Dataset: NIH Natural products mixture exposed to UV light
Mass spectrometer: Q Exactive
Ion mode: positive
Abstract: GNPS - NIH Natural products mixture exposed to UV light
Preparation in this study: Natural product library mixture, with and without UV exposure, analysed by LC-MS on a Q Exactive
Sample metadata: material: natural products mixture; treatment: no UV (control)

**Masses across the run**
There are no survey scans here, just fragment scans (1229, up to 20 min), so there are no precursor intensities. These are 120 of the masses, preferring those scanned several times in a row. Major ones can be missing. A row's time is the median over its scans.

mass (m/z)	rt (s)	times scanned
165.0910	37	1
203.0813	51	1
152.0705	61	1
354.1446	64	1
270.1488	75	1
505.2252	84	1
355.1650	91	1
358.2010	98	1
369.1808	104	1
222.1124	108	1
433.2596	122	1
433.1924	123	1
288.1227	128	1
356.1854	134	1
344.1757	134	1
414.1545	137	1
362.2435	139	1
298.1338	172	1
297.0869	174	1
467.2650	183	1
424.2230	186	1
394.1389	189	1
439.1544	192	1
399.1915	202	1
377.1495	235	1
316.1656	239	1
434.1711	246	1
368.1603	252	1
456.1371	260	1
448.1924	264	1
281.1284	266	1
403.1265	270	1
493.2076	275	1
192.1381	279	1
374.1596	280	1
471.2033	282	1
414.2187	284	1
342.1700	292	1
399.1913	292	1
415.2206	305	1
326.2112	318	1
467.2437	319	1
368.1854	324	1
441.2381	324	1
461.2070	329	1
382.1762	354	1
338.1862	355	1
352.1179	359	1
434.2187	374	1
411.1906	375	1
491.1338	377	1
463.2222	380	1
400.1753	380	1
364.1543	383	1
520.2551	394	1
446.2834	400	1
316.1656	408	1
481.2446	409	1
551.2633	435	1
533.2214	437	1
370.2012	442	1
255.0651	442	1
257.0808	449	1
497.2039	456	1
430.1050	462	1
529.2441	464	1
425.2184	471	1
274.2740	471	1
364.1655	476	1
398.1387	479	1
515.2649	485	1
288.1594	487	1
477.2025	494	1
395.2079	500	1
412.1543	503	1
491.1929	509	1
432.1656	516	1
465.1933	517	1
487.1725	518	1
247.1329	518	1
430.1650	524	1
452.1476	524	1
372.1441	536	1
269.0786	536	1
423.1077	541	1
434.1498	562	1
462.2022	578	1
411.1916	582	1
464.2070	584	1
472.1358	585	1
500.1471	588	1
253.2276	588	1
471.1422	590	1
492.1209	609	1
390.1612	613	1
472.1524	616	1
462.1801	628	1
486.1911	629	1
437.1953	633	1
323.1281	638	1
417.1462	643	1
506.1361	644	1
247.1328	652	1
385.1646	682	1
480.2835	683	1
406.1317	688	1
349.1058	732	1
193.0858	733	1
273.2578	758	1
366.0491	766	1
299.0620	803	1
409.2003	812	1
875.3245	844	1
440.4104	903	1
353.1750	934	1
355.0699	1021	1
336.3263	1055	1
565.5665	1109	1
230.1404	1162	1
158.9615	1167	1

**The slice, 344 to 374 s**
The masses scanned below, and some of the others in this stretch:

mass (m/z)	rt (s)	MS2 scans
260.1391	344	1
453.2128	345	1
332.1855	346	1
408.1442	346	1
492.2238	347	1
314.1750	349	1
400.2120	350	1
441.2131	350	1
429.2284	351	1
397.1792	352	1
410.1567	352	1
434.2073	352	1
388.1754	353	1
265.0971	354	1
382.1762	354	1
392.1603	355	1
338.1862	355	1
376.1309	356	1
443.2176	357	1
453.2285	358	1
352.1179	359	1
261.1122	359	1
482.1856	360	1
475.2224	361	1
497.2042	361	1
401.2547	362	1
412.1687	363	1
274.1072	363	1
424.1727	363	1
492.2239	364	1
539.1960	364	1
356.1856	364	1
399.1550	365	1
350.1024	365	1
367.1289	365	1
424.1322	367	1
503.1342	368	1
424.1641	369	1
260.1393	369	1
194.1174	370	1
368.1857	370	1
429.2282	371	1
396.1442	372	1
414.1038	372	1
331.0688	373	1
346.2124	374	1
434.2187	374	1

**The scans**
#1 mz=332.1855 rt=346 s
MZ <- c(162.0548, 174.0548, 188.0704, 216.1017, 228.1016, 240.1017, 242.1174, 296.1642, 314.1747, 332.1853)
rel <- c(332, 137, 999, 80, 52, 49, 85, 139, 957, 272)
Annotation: Formula C19H25NO4, ion [M+H]+. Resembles Bucharidine (CC(c1c(O)nc2ccccc2c1O)C1(C)CCC(O)C(C)(C)O1) but not peak for peak; possibly an isomer. (Organoheterocyclic compounds / Quinolines and derivatives).
Assigned peaks: 162.0548 C9H8NO2+ (loss of C10H18O2) | 174.0548 C10H8NO2+ (loss of C9H18O2) | 188.0704 C11H10NO2+ (loss of C8H16O2) | 216.1017 C13H14NO2+ (loss of C6H12O2) | 228.1016 C14H14NO2+ (loss of C5H12O2) | 242.1174 C15H16NO2+ (loss of C4H10O2) | 296.1642 C19H22NO2+ (loss of 2 H2O) | 314.1747 C19H24NO3+ (loss of H2O) | 332.1853 C19H26NO4+ precursor

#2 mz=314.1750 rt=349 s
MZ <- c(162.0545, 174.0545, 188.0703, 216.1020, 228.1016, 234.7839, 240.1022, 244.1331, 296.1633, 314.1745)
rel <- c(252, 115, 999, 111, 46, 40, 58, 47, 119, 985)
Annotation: Appears at about the same time as scan 1, and the two masses fit one molecule, C19H25NO4, as [M+H]+ there and [M+H-H2O]+ here. That would make the ion C19H24NO3+.
Assigned peaks: 162.0545 C9H8NO2+ (loss of C10H16O) | 174.0545 C10H8NO2+ (loss of C9H16O) | 188.0703 C11H10NO2+ (loss of C8H14O) | 216.1020 C13H14NO2+ (loss of C6H10O) | 228.1016 C14H14NO2+ (loss of C5H10O) | 240.1022 C15H14NO2+ (loss of C4H10O) | 244.1331 C15H18NO2+ (loss of C4H6O) | 296.1633 C19H22NO2+ (loss of H2O) | 314.1745 C19H24NO3+ precursor

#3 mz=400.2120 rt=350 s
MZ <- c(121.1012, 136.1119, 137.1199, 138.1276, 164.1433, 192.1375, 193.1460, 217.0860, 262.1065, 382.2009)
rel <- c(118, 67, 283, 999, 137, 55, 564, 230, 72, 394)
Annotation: [M+H]+ of C23H29NO5; a weak lead is Cc1c(C)c2ccc(OC(C)C(=O)N3CCC4(O)CCCCC4C3)cc2oc1=O or something close to it. (p = 0.51). Likely class: Coumarins and derivatives.
Assigned peaks: 121.1012 C9H13+ | 136.1119 C9H14N+ | 138.1276 C9H16N+ | 164.1433 C11H18N+ | 192.1375 C12H18NO+ | 193.1460 C12H19NO+• | 217.0860 C13H13O3+ (loss of C10H17NO2) | 262.1065 C14H16NO4+ (loss of C9H14O) | 382.2009 C23H28NO4+ (loss of H2O)
Possible structures for C23H29NO5 [M+H]+ (probability): Cc1c(C)c2ccc(OC(C)C(=O)N3CCC4(O)CCCCC4C3)cc2oc1=O: 0.20 | Cc1cc(=O)oc2c(C)c(OC(C)C(=O)N3CCC4(O)CCCCC4C3)ccc12: 0.13 | CCc1cc(=O)oc2cc(OC(C)C(=O)N3CCC4(O)CCCCC4C3)ccc12: 0.12 | not listed: 0.55

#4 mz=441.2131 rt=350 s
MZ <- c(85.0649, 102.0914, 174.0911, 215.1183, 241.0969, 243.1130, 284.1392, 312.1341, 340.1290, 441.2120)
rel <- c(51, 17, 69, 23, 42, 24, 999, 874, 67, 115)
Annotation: [M+H]+ of C23H28N4O5; probably COc1ccc2[nH]c3c(c2c1)CCN1C(=O)N(C(C)C(=O)NCC2CCCO2)C(=O)C31C or a near isomer. (p = 0.79). Likely class: Carboxylic acids and derivatives.
Assigned peaks: 85.0649 C5H9O+ | 174.0911 C11H12NO+ | 241.0969 C14H13N2O2+ | 284.1392 C16H18N3O2+ (loss of C7H11NO3) | 312.1341 C17H18N3O3+ (loss of C6H11NO2) | 340.1290 C18H18N3O4+ (loss of C5H11NO) | 441.2120 C23H29N4O5+ precursor

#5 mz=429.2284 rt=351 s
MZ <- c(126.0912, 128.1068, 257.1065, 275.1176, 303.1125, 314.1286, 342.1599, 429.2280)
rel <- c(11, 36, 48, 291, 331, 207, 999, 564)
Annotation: Tentatively Cc1ccc(-c2nc(C(=O)NCCCN3CCOCC3)cc3c2[nH]c2ccccc23)cc1 (C26H28N4O2, [M+H]+). (p = 0.55). Likely class: Harmala alkaloids.
Assigned peaks: 257.1065 C18H13N2+ (loss of C8H16N2O2) | 275.1176 C18H15N2O+ (loss of C8H14N2O) | 303.1125 C19H15N2O2+ (loss of C7H14N2) | 314.1286 C20H16N3O+ (loss of C6H13NO) | 342.1599 C22H20N3O+ (loss of C4H9NO) | 429.2280 C26H29N4O2+ precursor
Possible structures for C26H28N4O2 [M+H]+ (probability): Cc1ccc(-c2nc(C(=O)NCCCN3CCOCC3)cc3c2[nH]c2ccccc23)cc1: 0.55 | Cc1ccccc1-c1nc(C(=O)NCCCN2CCOCC2)cc2c1[nH]c1ccccc12: 0.15 | not listed: 0.30

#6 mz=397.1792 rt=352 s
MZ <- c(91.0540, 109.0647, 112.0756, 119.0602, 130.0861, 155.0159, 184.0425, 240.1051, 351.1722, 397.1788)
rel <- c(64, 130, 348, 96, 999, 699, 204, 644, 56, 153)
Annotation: [M+H]+ of C19H28N2O5S; probably Cc1ccc(S(=O)(=O)NC(CC(C)C)C(=O)N2CCC(C(=O)O)CC2)cc1 or a near isomer. (p = 0.73). Likely class: Carboxylic acids and derivatives.
Assigned peaks: 91.0540 C7H7+ | 109.0647 C7H9O+ | 112.0756 C6H10NO+ | 119.0602 C7H7N2+ | 130.0861 C6H12NO2+ | 155.0159 C7H7O2S+ | 184.0425 C8H10NO2S+ | 240.1051 C12H18NO2S+ (loss of C7H11NO3) | 397.1788 C19H29N2O5S+ precursor

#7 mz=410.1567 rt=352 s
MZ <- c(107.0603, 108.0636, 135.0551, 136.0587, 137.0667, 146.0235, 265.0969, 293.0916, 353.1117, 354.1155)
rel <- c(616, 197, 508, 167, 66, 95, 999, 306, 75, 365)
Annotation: Ion formula C21H25NNaO6+; adduct and structure open. This ion alone may not settle the call.

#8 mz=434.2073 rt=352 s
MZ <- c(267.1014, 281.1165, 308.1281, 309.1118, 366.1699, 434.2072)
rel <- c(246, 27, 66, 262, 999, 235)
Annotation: [M+H]+ of C25H27N3O4; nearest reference Cc1c(CCC(=O)NCCCn2ccnc2)c(=O)oc2cc3oc4c(c3cc12)CCCC4, or a close isomer. Compound class: Phenylpropanoids and polyketides > Coumarins and derivatives.
Assigned peaks: 267.1014 C17H15O3+ (loss of C8H13N3O) | 281.1165 C18H17O3+ (loss of C7H11N3O) | 308.1281 C19H18NO3+ (loss of C6H10N2O) | 309.1118 C19H17O4+ (loss of C6H11N3) | 366.1699 C22H24NO4+ (loss of C3H4N2) | 434.2072 C25H28N3O4+ precursor

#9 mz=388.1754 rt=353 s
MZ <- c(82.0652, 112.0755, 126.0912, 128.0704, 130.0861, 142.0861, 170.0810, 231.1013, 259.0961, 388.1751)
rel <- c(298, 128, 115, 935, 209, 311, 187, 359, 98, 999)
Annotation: [M+H]+ of C21H25NO6, probably CCCc1cc(=O)oc2cc(C)cc(OCC(=O)N3CCC(C(=O)O)CC3)c12. (p = 0.78). Likely class: Coumarins and derivatives.
Assigned peaks: 82.0652 C5H8N+ | 112.0755 C6H10NO+ | 126.0912 C7H12NO+ | 128.0704 C6H10NO2+ | 130.0861 C6H12NO2+ | 142.0861 C7H12NO2+ | 170.0810 C8H12NO3+ | 231.1013 C14H15O3+ (loss of C7H11NO3) | 259.0961 C15H15O4+ (loss of C6H11NO2) | 388.1751 C21H26NO6+ precursor
Possible structures for C21H25NO6 [M+H]+ (probability): CCCc1cc(=O)oc2cc(C)cc(OCC(=O)N3CCC(C(=O)O)CC3)c12: 0.78 | CCCc1cc(=O)oc2c(C)c(OCC(=O)N3CCC(C(=O)O)CC3)ccc12: 0.05 | not listed: 0.17

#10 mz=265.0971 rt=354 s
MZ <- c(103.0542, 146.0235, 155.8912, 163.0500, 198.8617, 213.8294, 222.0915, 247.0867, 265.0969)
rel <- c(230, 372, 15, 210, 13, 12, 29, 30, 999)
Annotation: Ion formula C16H13N2O2+; adduct and structure open. (p = 1.00).
Assigned peaks: 103.0542 C8H7+ (loss of C8H6N2O2) | 163.0500 C8H7N2O2+ (loss of C8H6) | 222.0915 C15H12NO+ (loss of HNCO) | 247.0867 C16H11N2O+ (loss of H2O) | 265.0969 C16H13N2O2+ precursor

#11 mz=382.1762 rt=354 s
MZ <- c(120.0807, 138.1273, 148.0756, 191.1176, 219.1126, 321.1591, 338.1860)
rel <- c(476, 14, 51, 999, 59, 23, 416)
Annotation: Likely formula C21H23N3O4 ([M+H]+, ion C21H24N3O4+). (p = 0.79).
Assigned peaks: 120.0807 C8H10N+ | 148.0756 C9H10NO+ | 191.1176 C11H15N2O+ (loss of C10H9NO3) | 219.1126 C12H15N2O2+ (loss of C9H9NO2) | 338.1860 C20H24N3O2+ (loss of CO2)

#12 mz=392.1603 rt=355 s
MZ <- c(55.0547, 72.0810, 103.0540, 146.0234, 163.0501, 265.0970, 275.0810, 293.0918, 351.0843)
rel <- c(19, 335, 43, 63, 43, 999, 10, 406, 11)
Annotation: Best ion formula, uncertain: C22H22N3O4+. (p = 0.81). Likely class: Carboxylic acids and derivatives.
Assigned peaks: 72.0810 C4H10N+ | 103.0540 C8H7+ | 163.0501 C8H7N2O2+ | 265.0970 C16H13N2O2+ (loss of C6H9NO2) | 293.0918 C17H13N2O3+ (loss of C5H9NO)

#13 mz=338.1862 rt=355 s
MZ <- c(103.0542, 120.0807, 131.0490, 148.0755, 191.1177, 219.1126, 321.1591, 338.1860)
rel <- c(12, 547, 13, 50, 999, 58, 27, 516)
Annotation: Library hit: C1C2CN(C(=O)C(N)Cc3ccccc3)CC1c1cccc(=O)n1C2; C20H23N3O2; [M+H]+. (Alkaloids and derivatives > Lupin alkaloids).
Assigned peaks: 103.0542 C8H7+ | 120.0807 C8H10N+ phenylalanine immonium | 131.0490 C9H7O+ | 148.0755 C9H10NO+ (loss of C11H14N2O) | 191.1177 C11H15N2O+ (loss of C9H9NO) | 219.1126 C12H15N2O2+ (loss of C8H9N) | 321.1591 C20H21N2O2+ (loss of NH3) | 338.1860 C20H24N3O2+ precursor

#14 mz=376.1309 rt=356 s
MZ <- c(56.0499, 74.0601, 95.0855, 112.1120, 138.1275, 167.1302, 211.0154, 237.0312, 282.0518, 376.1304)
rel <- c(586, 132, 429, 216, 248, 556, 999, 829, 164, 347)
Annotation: Likely formula C20H22ClNO4 ([M+H]+, ion C20H23ClNO4+). (p = 0.77).
Assigned peaks: 56.0499 C3H6N+ | 74.0601 C3H8NO+ | 95.0855 C7H11+ | 112.1120 C7H14N+ | 138.1275 C9H16N+ | 211.0154 C10H8ClO3+ (loss of C10H15NO) | 237.0312 C12H10ClO3+ (loss of C8H13NO) | 282.0518 C13H13ClNO4+ (loss of C7H10) | 376.1304 C20H23ClNO4+ precursor

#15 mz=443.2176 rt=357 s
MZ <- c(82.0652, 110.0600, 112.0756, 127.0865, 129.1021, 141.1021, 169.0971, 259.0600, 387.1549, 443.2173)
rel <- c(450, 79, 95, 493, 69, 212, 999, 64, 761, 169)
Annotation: C24H30N2O6, [M+H]+: Cc1c(C)c2c(OCC(=O)N3CCC(C(N)=O)CC3)cc3c(c2oc1=O)CCC(C)(C)O3 or an isomer (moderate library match). (Phenylpropanoids and polyketides / Coumarins and derivatives).
Assigned peaks: 110.0600 C6H8NO+ | 112.0756 C6H10NO+ | 127.0865 C6H11N2O+ | 129.1021 C6H13N2O+ | 141.1021 C7H13N2O+ | 169.0971 C8H13N2O2+ | 259.0600 C14H11O5+ (loss of C10H20N2O) | 387.1549 C20H23N2O6+ (loss of C4H8) | 443.2173 C24H31N2O6+ precursor

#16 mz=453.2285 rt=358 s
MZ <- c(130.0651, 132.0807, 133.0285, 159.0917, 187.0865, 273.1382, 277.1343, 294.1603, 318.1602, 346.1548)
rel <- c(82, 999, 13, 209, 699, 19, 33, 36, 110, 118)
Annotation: [M+H]+ of C28H28N4O2; a weak lead is Cc1ccc(NC(=O)C(Cc2c[nH]c3ccccc23)NC(=O)C2Cc3ccccc3CN2)cc1 or something close to it. (p = 0.53). Likely class: Carboxylic acids and derivatives.
Assigned peaks: 130.0651 C9H8N+ | 132.0807 C9H10N+ | 159.0917 C10H11N2+ | 187.0865 C11H11N2O+ | 318.1602 C20H20N3O+ (loss of C8H9NO) | 346.1548 C21H20N3O2+ (loss of C7H9N)
Possible structures for C28H28N4O2 [M+H]+ (probability): Cc1ccc(NC(=O)C(Cc2c[nH]c3ccccc23)NC(=O)C2Cc3ccccc3CN2)cc1: 0.32 | Cc1cccc(NC(=O)C(Cc2c[nH]c3ccccc23)NC(=O)C2Cc3ccccc3CN2)c1: 0.08 | not listed: 0.60

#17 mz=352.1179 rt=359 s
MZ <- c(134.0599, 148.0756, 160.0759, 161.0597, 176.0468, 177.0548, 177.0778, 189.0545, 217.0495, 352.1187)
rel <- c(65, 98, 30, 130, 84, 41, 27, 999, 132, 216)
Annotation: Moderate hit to N-(3-acetylphenyl)-2-((4-methyl-2-oxo-2H-chromen-6-yl)oxy)acetamide, CC(=O)c1cccc(NC(=O)COc2ccc3oc(=O)cc(C)c3c2)c1; C20H17NO5 as [M+H]+. The formula is firmer than the structure. (Organooxygen compounds).
Assigned peaks: 134.0599 C8H8NO+ | 148.0756 C9H10NO+ | 160.0759 C10H10NO+ (loss of C10H8O4) | 161.0597 C10H9O2+ (loss of C10H9NO3) | 177.0548 C10H9O3+ (loss of C10H9NO2) | 189.0545 C11H9O3+ (loss of C9H9NO2) | 217.0495 C12H9O4+ (loss of C8H9NO) | 352.1187 C20H18NO5+ precursor

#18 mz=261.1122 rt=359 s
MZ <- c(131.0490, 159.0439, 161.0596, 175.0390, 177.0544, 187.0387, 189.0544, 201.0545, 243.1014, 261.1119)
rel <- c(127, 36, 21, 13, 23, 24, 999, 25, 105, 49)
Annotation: Ion formula C15H17O4+; adduct and structure open. (p = 1.00). Likely class: Coumarins and derivatives.
Assigned peaks: 131.0490 C9H7O+ (loss of C6H10O3) | 189.0544 C11H9O3+ (loss of C4H8O) | 243.1014 C15H15O3+ (loss of H2O) | 261.1119 C15H17O4+ precursor

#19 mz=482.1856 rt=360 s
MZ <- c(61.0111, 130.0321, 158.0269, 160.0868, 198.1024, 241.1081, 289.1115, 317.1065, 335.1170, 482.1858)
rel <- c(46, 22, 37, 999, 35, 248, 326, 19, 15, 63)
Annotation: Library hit: CSCCC(NC(=O)N1CCn2c1nc1ccccc12)C(=O)NC(Cc1ccccc1)C(=O)O; C24H27N5O4S; [M+H]+. No standard was run, so an isomer is possible. (Organic acids and derivatives / Carboxylic acids and derivatives).
Assigned peaks: 130.0321 C5H8NOS+ | 158.0269 C6H8NO2S+ | 160.0868 C9H10N3+ | 241.1081 C13H13N4O+ | 289.1115 C14H17N4OS+ (loss of C10H11NO3) | 482.1858 C24H28N5O4S+ precursor

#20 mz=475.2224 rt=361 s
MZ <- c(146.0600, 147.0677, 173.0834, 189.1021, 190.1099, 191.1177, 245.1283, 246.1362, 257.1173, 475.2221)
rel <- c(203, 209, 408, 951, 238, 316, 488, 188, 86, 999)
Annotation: Level 2: C28H30N2O5 | [M+H]+ | Cc1c(OC(C)C(=O)N2CC3CC(C2)c2cccc(=O)n2C3)ccc2c3c(c(=O)oc12)CCCC3 Isomers are not excluded. Class: Alkaloids and derivatives > Lupin alkaloids.
Assigned peaks: 146.0600 C9H8NO+ | 147.0677 C9H9NO+• | 173.0834 C11H11NO+• | 189.1021 C11H13N2O+ | 190.1099 C11H14N2O+• | 191.1177 C11H15N2O+ | 245.1283 C14H17N2O2+ | 246.1362 C14H18N2O2+• | 257.1173 C16H17O3+ | 475.2221 C28H31N2O5+ precursor

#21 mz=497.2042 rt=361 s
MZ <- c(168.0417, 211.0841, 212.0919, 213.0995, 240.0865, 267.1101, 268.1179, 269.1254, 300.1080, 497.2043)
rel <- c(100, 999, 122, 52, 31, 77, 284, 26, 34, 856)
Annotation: Comes out with scan 20, and together they fit one molecule, C28H30N2O5, as [M+H]+ there and [M+Na]+ here. [M+Na]+ of C28H30N2O5, probably Cc1c(OC(C)C(=O)N2CC3CC(C2)c2cccc(=O)n2C3)ccc2c3c(c(=O)oc12)CCCC3. (p = 0.73). Likely class: Lupin alkaloids.
Assigned peaks: 168.0417 C9H7NNaO+ | 211.0841 C11H12N2NaO+ | 212.0919 C10H14NO4+ | 213.0995 C11H14N2NaO+ | 267.1101 C14H16N2NaO2+ | 268.1179 C13H18NO5+ | 497.2043 C28H30N2NaO5+ precursor
Possible structures for C28H30N2O5 [M+Na]+ (probability): Cc1c(OC(C)C(=O)N2CC3CC(C2)c2cccc(=O)n2C3)ccc2c3c(c(=O)oc12)CCCC3: 0.73 | not listed: 0.27

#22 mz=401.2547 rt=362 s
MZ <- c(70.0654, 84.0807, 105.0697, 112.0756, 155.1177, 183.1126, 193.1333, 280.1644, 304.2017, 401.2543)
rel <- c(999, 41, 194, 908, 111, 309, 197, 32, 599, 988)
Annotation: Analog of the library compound (Cc1ccc(CNC(=O)C(C)NC(=O)C2CCN(C(=O)C(N)CC(C)C)CC2)cc1); mass difference -16.0313, -CH4. Ion C22H33N4O3+, neutral C22H32N4O3. Treat the relationship as a lead only.
Assigned peaks: 105.0697 C8H9+ | 112.0756 C6H10NO+ | 155.1177 C8H15N2O+ | 183.1126 C9H15N2O2+ | 193.1333 C11H17N2O+ | 304.2017 C17H26N3O2+ (loss of C5H7NO) | 401.2543 C22H33N4O3+ precursor

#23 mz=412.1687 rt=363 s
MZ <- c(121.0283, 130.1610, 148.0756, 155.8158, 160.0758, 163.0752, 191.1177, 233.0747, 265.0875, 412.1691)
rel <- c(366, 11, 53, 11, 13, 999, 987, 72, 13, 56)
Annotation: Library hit: CCCOc1ccc(C(=O)NC(=S)N2CC3CC(C2)c2cccc(=O)n2C3)cc1; C22H25N3O3S; [M+H]+. Stereochemistry is not determined. (Lupin alkaloids).
Assigned peaks: 121.0283 C7H5O2+ | 148.0756 C9H10NO+ | 160.0758 C10H10NO+ | 163.0752 C10H11O2+ | 191.1177 C11H15N2O+ | 233.0747 C12H13N2OS+ (loss of C10H13NO2) | 412.1691 C22H26N3O3S+ precursor

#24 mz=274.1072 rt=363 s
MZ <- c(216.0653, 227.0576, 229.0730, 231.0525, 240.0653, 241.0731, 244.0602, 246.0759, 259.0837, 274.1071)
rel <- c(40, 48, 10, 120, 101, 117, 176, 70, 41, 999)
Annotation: C15H15NO4, [M+H]+: 4-ethoxy-7,8-dimethoxyfuro[2,3-b]quinoline or an isomer (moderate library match). CCOc1c2ccoc2nc2c(OC)c(OC)ccc12. Compound class: Quinolines and derivatives.
Assigned peaks: 216.0653 C12H10NO3+ (loss of C3H6O) | 227.0576 C13H9NO3+• | 231.0525 C12H9NO4+• | 240.0653 C14H10NO3+ | 241.0731 C14H11NO3+• | 244.0602 C13H10NO4+ (loss of C2H6) | 246.0759 C13H12NO4+ (loss of C2H4) | 259.0837 C14H13NO4+• | 274.1071 C15H16NO4+ precursor

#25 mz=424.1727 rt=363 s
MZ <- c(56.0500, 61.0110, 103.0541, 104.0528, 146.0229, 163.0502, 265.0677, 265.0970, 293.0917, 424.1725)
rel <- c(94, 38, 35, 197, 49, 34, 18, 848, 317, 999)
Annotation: Ion formula C22H27NNaO6+; adduct and structure open. This ion alone may not settle the call.

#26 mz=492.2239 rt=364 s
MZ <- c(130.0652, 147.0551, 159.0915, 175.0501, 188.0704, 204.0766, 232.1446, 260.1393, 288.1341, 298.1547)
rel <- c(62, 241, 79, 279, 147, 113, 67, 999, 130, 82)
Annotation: Level 3: C26H29N5O5 | [M+H]+ | c12ccccc1c(CC(NC(=O)C(CC(C)C)NC(=O)N1CC(=O)Nc3ccccc31)C(=O)O)c[nH]2 or isomer The spectrum does not separate it from CCC(C)C(NC(=O)N1CC(=O)Nc2ccccc21)C(=O)NC(Cc1c[nH]c2ccccc12)C(=O)O. Belongs to Organic acids and derivatives > Carboxylic acids and derivatives.
Assigned peaks: 130.0652 C9H8N+ | 147.0551 C8H7N2O+ | 159.0915 C10H11N2+ | 175.0501 C9H7N2O2+ | 188.0704 C11H10NO2+ | 204.0766 C10H10N3O2+ | 232.1446 C13H18N3O+ | 260.1393 C14H18N3O2+ | 288.1341 C15H18N3O3+ | 298.1547 C17H20N3O2+ (loss of C9H10N2O3)

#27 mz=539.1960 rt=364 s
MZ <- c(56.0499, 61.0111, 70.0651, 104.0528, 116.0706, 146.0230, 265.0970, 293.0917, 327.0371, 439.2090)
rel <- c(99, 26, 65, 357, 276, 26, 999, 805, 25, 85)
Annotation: [M+H]+ of C27H30N4O6S; a weak lead is CSCCC(NC(=O)C(Cc1ccccc1)n1c(=O)[nH]c2ccccc2c1=O)C(=O)N1CCCC1C(=O)O or something close to it. (p = 0.66). Likely class: Carboxylic acids and derivatives.
Assigned peaks: 56.0499 C3H6N+ | 70.0651 C4H8N+ | 104.0528 C4H10NS+ | 116.0706 C5H10NO2+
Possible structures for C27H30N4O6S [M+H]+ (probability): CSCCC(NC(=O)C(Cc1ccccc1)n1c(=O)[nH]c2ccccc2c1=O)C(=O)N1CCCC1C(=O)O: 0.49 | not listed: 0.51

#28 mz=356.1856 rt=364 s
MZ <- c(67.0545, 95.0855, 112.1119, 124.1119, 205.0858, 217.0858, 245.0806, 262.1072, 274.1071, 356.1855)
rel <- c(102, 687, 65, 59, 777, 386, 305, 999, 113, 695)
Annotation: Ion formula C21H26NO4+; adduct and structure open. (p = 0.99). Likely class: Coumarins and derivatives.
Assigned peaks: 67.0545 C5H7+ | 95.0855 C7H11+ | 112.1119 C7H14N+ | 124.1119 C8H14N+ | 205.0858 C12H13O3+ (loss of C9H13NO) | 217.0858 C13H13O3+ (loss of C8H13NO) | 245.0806 C14H13O4+ (loss of C7H13N) | 262.1072 C14H16NO4+ (loss of C7H10) | 274.1071 C15H16NO4+ (loss of C6H10) | 356.1855 C21H26NO4+ precursor

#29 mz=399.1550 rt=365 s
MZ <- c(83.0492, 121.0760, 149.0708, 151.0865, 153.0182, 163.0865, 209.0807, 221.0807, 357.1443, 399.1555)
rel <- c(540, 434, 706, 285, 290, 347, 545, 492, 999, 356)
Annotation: [M+H]+ of C21H22N2O6; a weak lead is CC(=O)Nc1cccc(NC(=O)COc2cc(O)c3c(c2)OC(C)(C)CC3=O)c1 or something close to it. (p = 0.52). Likely class: Benzopyrans.
Assigned peaks: 83.0492 C5H7O+ | 121.0760 C7H9N2+ | 149.0708 C8H9N2O+ | 151.0865 C8H11N2O+ | 153.0182 C7H5O4+ | 163.0865 C9H11N2O+ | 209.0807 C11H13O4+ (loss of C10H10N2O2) | 221.0807 C12H13O4+ (loss of C9H10N2O2) | 357.1443 C19H21N2O5+ (loss of C2H2O) | 399.1555 C21H23N2O6+ precursor
Possible structures for C21H22N2O6 [M+H]+ (probability): CC(=O)Nc1cccc(NC(=O)COc2cc(O)c3c(c2)OC(C)(C)CC3=O)c1: 0.35 | CC(=O)Nc1ccc(NC(=O)COc2cc(O)c3c(c2)OC(C)(C)CC3=O)cc1: 0.26 | not listed: 0.39

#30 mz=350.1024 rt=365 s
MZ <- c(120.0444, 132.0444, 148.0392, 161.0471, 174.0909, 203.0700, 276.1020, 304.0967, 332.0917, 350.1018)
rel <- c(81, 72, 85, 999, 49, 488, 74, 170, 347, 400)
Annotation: Ion formula C20H16NO5+; adduct and structure open. (p = 0.98). Likely class: Benzene and substituted derivatives.
Assigned peaks: 120.0444 C7H6NO+ | 132.0444 C8H6NO+ | 148.0392 C8H6NO2+ | 161.0471 C9H7NO2+• | 203.0700 C12H11O3+ (loss of C8H5NO2) | 276.1020 C18H14NO2+ (loss of C2H2O3) | 304.0967 C19H14NO3+ (loss of CH2O2) | 332.0917 C20H14NO4+ (loss of H2O) | 350.1018 C20H16NO5+ precursor

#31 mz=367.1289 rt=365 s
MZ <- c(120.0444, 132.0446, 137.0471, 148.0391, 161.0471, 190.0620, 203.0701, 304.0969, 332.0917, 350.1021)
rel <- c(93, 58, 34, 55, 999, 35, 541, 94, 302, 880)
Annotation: Likely formula C20H18N2O5 ([M+H]+, ion C20H19N2O5+). (p = 0.99). Likely class: Benzene and substituted derivatives.
Assigned peaks: 120.0444 C7H6NO+ | 132.0446 C8H6NO+ | 148.0391 C8H6NO2+ | 161.0471 C9H7NO2+• | 203.0701 C12H11O3+ (loss of C8H8N2O2) | 304.0969 C19H14NO3+ (loss of CH5NO2) | 332.0917 C20H14NO4+ (loss of H2O + NH3) | 350.1021 C20H16NO5+ (loss of NH3)
Possible structures for C20H18N2O5 [M+H]+ (probability): Cc1cc(OCC(=O)Nc2ccccc2C(N)=O)c2c(C)cc(=O)oc2c1: 0.16 | Cc1cc(=O)oc2c(C)c(OCC(=O)Nc3ccccc3C(N)=O)ccc12 (in silico): 0.16 | Cc1c(C)c2ccc(OCC(=O)Nc3ccccc3C(N)=O)cc2oc1=O: 0.08 | not listed: 0.60

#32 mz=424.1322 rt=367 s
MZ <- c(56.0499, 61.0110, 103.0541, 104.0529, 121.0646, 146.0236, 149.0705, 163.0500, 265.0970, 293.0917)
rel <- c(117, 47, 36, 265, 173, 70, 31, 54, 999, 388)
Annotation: Best ion formula, uncertain: C22H22N3O4S+. (p = 0.81). Likely class: Carboxylic acids and derivatives.
Assigned peaks: 56.0499 C3H6N+ | 61.0110 C2H5S+ | 104.0529 C4H10NS+ | 121.0646 C8H9O+ | 163.0500 C8H7N2O2+ | 265.0970 C16H13N2O2+ (loss of C6H9NO2S) | 293.0917 C17H13N2O3+ (loss of C5H9NOS)
Possible structures for C22H23N3O5S [M+H-H2O]+ (probability): CSCCC(NC(=O)C(Cc1ccccc1)n1c(O)nc2ccccc2c1=O)C(=O)O: 0.15 | not listed: 0.85

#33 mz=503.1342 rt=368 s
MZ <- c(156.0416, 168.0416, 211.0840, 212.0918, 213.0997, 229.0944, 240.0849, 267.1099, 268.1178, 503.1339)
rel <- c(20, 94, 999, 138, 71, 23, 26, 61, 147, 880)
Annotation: [M+Na]+ of C26H25ClN2O5, probably CC(Oc1cc2oc(=O)c3c(c2cc1Cl)CCC3)C(=O)N1CC2CC(C1)c1cccc(=O)n1C2. (p = 0.84). Likely class: Lupin alkaloids.
Assigned peaks: 212.0918 C10H14NO4+ | 268.1178 C13H18NO5+ | 503.1339 C26H25ClN2NaO5+ precursor
Possible structures for C26H25ClN2O5 [M+Na]+ (probability): CC(Oc1cc2oc(=O)c3c(c2cc1Cl)CCC3)C(=O)N1CC2CC(C1)c1cccc(=O)n1C2: 0.84 | not listed: 0.16

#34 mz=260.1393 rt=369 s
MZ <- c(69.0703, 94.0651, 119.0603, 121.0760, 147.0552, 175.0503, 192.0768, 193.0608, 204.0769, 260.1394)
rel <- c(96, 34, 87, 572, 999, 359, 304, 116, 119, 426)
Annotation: Likely formula C14H17N3O2 ([M+H]+, ion C14H18N3O2+). (p = 0.92).
Assigned peaks: 69.0703 C5H9+ (loss of C9H9N3O2) | 119.0603 C7H7N2+ (loss of C7H11NO2) | 121.0760 C7H9N2+ (loss of C7H9NO2) | 147.0552 C8H7N2O+ (loss of C6H11NO) | 175.0503 C9H7N2O2+ (loss of C5H11N) | 192.0768 C9H10N3O2+ (loss of C5H8) | 204.0769 C10H10N3O2+ (loss of C4H8) | 260.1394 C14H18N3O2+ precursor

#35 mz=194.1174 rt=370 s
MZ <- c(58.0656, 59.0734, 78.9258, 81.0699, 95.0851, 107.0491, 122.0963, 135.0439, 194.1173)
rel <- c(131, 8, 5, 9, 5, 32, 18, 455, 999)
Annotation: [M]+ of C11H16NO2; a weak lead is (4-carboxyphenyl)methyl-trimethylazanium, C[N+](C)(C)Cc1ccc(C(=O)O)cc1 or something close to it. (p = 0.52).
Assigned peaks: 58.0656 C3H8N+ (loss of C8H8O2) | 107.0491 C7H7O+ (loss of C4H9NO) | 122.0963 C8H12N+ (loss of C3H4O2) | 135.0439 C8H7O2+ (loss of C3H9N) | 194.1173 C11H16NO2+ precursor
Possible structures for C11H16NO2 [M]+ (probability): (4-carboxyphenyl)methyl-trimethylazanium, C[N+](C)(C)Cc1ccc(C(=O)O)cc1: 0.39 | (3-carboxyphenyl)methyl-trimethylazanium, C[N+](C)(C)Cc1cccc(C(=O)O)c1: 0.06 | not listed: 0.55

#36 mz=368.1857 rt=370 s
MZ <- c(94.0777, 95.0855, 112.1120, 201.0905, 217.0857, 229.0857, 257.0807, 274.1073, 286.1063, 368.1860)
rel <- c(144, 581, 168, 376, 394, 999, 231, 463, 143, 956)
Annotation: Ion formula C22H26NO4+; adduct and structure open. (p = 0.99). Likely class: Coumarins and derivatives.
Assigned peaks: 95.0855 C7H11+ | 112.1120 C7H14N+ | 201.0905 C13H13O2+ (loss of C9H13NO2) | 217.0857 C13H13O3+ (loss of C9H13NO) | 229.0857 C14H13O3+ (loss of C8H13NO) | 257.0807 C15H13O4+ (loss of C7H13N) | 274.1073 C15H16NO4+ (loss of C7H10) | 286.1063 C16H16NO4+ (loss of C6H10) | 368.1860 C22H26NO4+ precursor

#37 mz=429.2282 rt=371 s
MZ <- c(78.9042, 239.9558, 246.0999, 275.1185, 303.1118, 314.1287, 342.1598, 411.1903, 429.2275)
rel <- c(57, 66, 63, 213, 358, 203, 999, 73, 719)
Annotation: Tentatively Cc1ccc(-c2nc(C(=O)NCCCN3CCOCC3)cc3c2[nH]c2ccccc23)cc1 (C26H28N4O2, [M+H]+). (p = 0.55). Likely class: Harmala alkaloids.
Assigned peaks: 275.1185 C18H15N2O+ (loss of C8H14N2O) | 303.1118 C19H15N2O2+ (loss of C7H14N2) | 314.1287 C20H16N3O+ (loss of C6H13NO) | 342.1598 C22H20N3O+ (loss of C4H9NO) | 429.2275 C26H29N4O2+ precursor
Possible structures for C26H28N4O2 [M+H]+ (probability): Cc1ccc(-c2nc(C(=O)NCCCN3CCOCC3)cc3c2[nH]c2ccccc23)cc1: 0.55 | Cc1ccccc1-c1nc(C(=O)NCCCN2CCOCC2)cc2c1[nH]c1ccccc12: 0.15 | not listed: 0.30

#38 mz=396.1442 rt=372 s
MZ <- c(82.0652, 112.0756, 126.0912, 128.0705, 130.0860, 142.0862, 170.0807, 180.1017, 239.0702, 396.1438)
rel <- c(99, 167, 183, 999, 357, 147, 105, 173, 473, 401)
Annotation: C22H21NO6, seen as [M+H]+; assigned to Cc1c(OCC(=O)N2CCC(C(=O)O)CC2)ccc2c1oc(=O)c1ccccc12. (p = 0.94). Likely class: Coumarins and derivatives.
Assigned peaks: 82.0652 C5H8N+ | 112.0756 C6H10NO+ | 126.0912 C7H12NO+ | 128.0705 C6H10NO2+ | 130.0860 C6H12NO2+ | 142.0862 C7H12NO2+ | 170.0807 C8H12NO3+ | 180.1017 C10H14NO2+ | 239.0702 C15H11O3+ (loss of C7H11NO3) | 396.1438 C22H22NO6+ precursor
Possible structures for C22H21NO6 [M+H]+ (probability): Cc1c(OCC(=O)N2CCC(C(=O)O)CC2)ccc2c1oc(=O)c1ccccc12: 0.94 | not listed: 0.06

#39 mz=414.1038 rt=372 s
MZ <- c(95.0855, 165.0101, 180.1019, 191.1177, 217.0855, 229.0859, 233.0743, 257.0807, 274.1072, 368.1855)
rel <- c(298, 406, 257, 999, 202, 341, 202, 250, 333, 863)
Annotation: [M+H]+ of C21H20ClN3O2S; a weak lead is O=C(C=Cc1ccc(Cl)cc1)NC(=S)N1CC2CC(C1)c1cccc(=O)n1C2 or something close to it. (p = 0.56).
Assigned peaks: 95.0855 C7H11+ | 165.0101 C9H6ClO+ | 180.1019 C10H14NO2+ | 191.1177 C11H15N2O+ | 229.0859 C11H16ClNO2+• | 233.0743 C12H13N2OS+ (loss of C9H8ClNO)
Possible structures for C21H20ClN3O2S [M+H]+ (probability): O=C(C=Cc1ccc(Cl)cc1)NC(=S)N1CC2CC(C1)c1cccc(=O)n1C2: 0.37 | not listed: 0.63

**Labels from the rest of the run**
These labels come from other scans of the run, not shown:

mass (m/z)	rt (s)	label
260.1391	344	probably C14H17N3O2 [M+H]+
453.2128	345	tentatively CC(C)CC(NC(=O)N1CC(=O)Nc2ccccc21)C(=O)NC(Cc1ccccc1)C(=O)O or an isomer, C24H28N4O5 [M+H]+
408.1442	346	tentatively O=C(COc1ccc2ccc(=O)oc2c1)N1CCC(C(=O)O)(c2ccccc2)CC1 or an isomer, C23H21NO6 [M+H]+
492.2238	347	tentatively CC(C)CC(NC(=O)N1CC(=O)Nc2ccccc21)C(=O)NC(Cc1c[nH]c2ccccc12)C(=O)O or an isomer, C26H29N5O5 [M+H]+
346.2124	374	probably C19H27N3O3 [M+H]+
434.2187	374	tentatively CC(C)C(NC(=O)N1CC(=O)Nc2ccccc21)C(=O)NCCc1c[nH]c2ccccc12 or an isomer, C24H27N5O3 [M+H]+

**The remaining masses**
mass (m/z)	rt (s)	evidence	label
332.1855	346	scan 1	tentatively Bucharidine or an isomer, C19H25NO4 [M+H]+
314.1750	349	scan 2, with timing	probably [M+H-H2O]+ of the molecule that gives 332.1855 (tentatively Bucharidine or an isomer)
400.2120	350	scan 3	tentatively Cc1c(C)c2ccc(OC(C)C(=O)N3CCC4(O)CCCCC4C3)cc2oc1=O or an isomer, C23H29NO5 [M+H]+
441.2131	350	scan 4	likely COc1ccc2[nH]c3c(c2c1)CCN1C(=O)N(C(C)C(=O)NCC2CCCO2)C(=O)C31C or an isomer, C23H28N4O5 [M+H]+
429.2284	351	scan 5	tentatively Cc1ccc(-c2nc(C(=O)NCCCN3CCOCC3)cc3c2[nH]c2ccccc23)cc1, C26H28N4O2 [M+H]+
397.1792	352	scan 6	likely Cc1ccc(S(=O)(=O)NC(CC(C)C)C(=O)N2CCC(C(=O)O)CC2)cc1 or an isomer, C19H28N2O5S [M+H]+
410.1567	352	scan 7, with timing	probably [M+Na]+ of the molecule that gives 388.1754 (C21H25NO6)
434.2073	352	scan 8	tentatively Cc1c(CCC(=O)NCCCn2ccnc2)c(=O)oc2cc3oc4c(c3cc12)CCCC4 or an isomer, C25H27N3O4 [M+H]+
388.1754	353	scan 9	likely CCCc1cc(=O)oc2cc(C)cc(OCC(=O)N3CCC(C(=O)O)CC3)c12, C21H25NO6 [M+H]+
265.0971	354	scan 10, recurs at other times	C16H13N2O2+ (perhaps background, or a peak's tail)
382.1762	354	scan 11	probably C21H23N3O4 [M+H]+
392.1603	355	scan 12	tentatively C22H22N3O4+
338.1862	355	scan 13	putatively NC(Cc1ccccc1)C(=O)N1CC2CC(C1)c1cccc(=O)n1C2, C20H23N3O2 [M+H]+
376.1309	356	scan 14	probably C20H22ClNO4 [M+H]+
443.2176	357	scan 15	tentatively Cc1c(C)c2c(OCC(=O)N3CCC(C(N)=O)CC3)cc3c(c2oc1=O)CCC(C)(C)O3 or an isomer, C24H30N2O6 [M+H]+
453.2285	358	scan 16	tentatively Cc1ccc(NC(=O)C(Cc2c[nH]c3ccccc23)NC(=O)C2Cc3ccccc3CN2)cc1 or an isomer, C28H28N4O2 [M+H]+
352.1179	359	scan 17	tentatively N-(3-acetylphenyl)-2-((4-methyl-2-oxo-2H-chromen-6-yl)oxy)acetamide or an isomer, C20H17NO5 [M+H]+
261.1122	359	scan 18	C15H17O4+
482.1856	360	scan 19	putatively CSCCC(NC(=O)N1CCn2c1nc1ccccc12)C(=O)NC(Cc1ccccc1)C(=O)O, C24H27N5O4S [M+H]+
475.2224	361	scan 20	putatively Cc1c(OC(C)C(=O)N2CC3CC(C2)c2cccc(=O)n2C3)ccc2c3c(c(=O)oc12)CCCC3, C28H30N2O5 [M+H]+
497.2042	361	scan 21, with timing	probably [M+Na]+ of the molecule that gives 475.2224 (C28H30N2O5)
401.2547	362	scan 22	C22H33N4O3+
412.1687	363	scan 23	putatively CCCOc1ccc(C(=O)NC(=S)N2CC3CC(C2)c2cccc(=O)n2C3)cc1, C22H25N3O3S [M+H]+
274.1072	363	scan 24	tentatively 4-ethoxy-7,8-dimethoxyfuro[2,3-b]quinoline or an isomer, C15H15NO4 [M+H]+
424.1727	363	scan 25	probably C22H27NNaO6+
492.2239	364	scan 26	tentatively CC(C)CC(NC(=O)N1CC(=O)Nc2ccccc21)C(=O)NC(Cc1c[nH]c2ccccc12)C(=O)O or an isomer, C26H29N5O5 [M+H]+
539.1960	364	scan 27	tentatively CSCCC(NC(=O)C(Cc1ccccc1)n1c(=O)[nH]c2ccccc2c1=O)C(=O)N1CCCC1C(=O)O or an isomer, C27H30N4O6S [M+H]+
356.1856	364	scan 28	C21H26NO4+
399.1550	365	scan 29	tentatively CC(=O)Nc1cccc(NC(=O)COc2cc(O)c3c(c2)OC(C)(C)CC3=O)c1 or an isomer, C21H22N2O6 [M+H]+
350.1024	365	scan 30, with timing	probably [M+H-NH3]+ of the molecule that gives 367.1289 (C20H18N2O5)
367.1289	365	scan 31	probably C20H18N2O5 [M+H]+
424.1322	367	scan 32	tentatively C22H22N3O4S+
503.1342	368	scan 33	likely CC(Oc1cc2oc(=O)c3c(c2cc1Cl)CCC3)C(=O)N1CC2CC(C1)c1cccc(=O)n1C2, C26H25ClN2O5 [M+Na]+
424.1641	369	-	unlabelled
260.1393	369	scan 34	probably C14H17N3O2 [M+H]+
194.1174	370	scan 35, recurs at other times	tentatively (4-carboxyphenyl)methyl-trimethylazanium or an isomer, C11H16NO2 [M]+, usually a lab contaminant (perhaps background, or a peak's tail)
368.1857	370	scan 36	C22H26NO4+
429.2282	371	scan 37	tentatively Cc1ccc(-c2nc(C(=O)NCCCN3CCOCC3)cc3c2[nH]c2ccccc23)cc1, C26H28N4O2 [M+H]+
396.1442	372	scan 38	Cc1c(OCC(=O)N2CCC(C(=O)O)CC2)ccc2c1oc(=O)c1ccccc12, C22H21NO6 [M+H]+
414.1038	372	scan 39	tentatively O=C(C=Cc1ccc(Cl)cc1)NC(=S)N1CC2CC(C1)c1cccc(=O)n1C2 or an isomer, C21H20ClN3O2S [M+H]+
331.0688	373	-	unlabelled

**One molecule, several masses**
- At 346 s, 2 masses probably come from one molecule, tentatively Bucharidine or an isomer (C19H25NO4): 332.1855 [M+H]+ and 314.1750 [M+H-H2O]+.
- At 353 s, 2 masses probably come from one molecule, likely CCCc1cc(=O)oc2cc(C)cc(OCC(=O)N3CCC(C(=O)O)CC3)c12 (C21H25NO6): 388.1754 [M+H]+ and 410.1567 [M+Na]+.
- At 361 s, 2 masses probably come from one molecule, putatively Cc1c(OC(C)C(=O)N2CC3CC(C2)c2cccc(=O)n2C3)ccc2c3c(c(=O)oc12)CCCC3 (C28H30N2O5): 475.2224 [M+H]+ and 497.2042 [M+Na]+.
- At 365 s, 2 masses probably come from one molecule, C20H18N2O5: 367.1289 [M+H]+ and 350.1024 [M+H-NH3]+.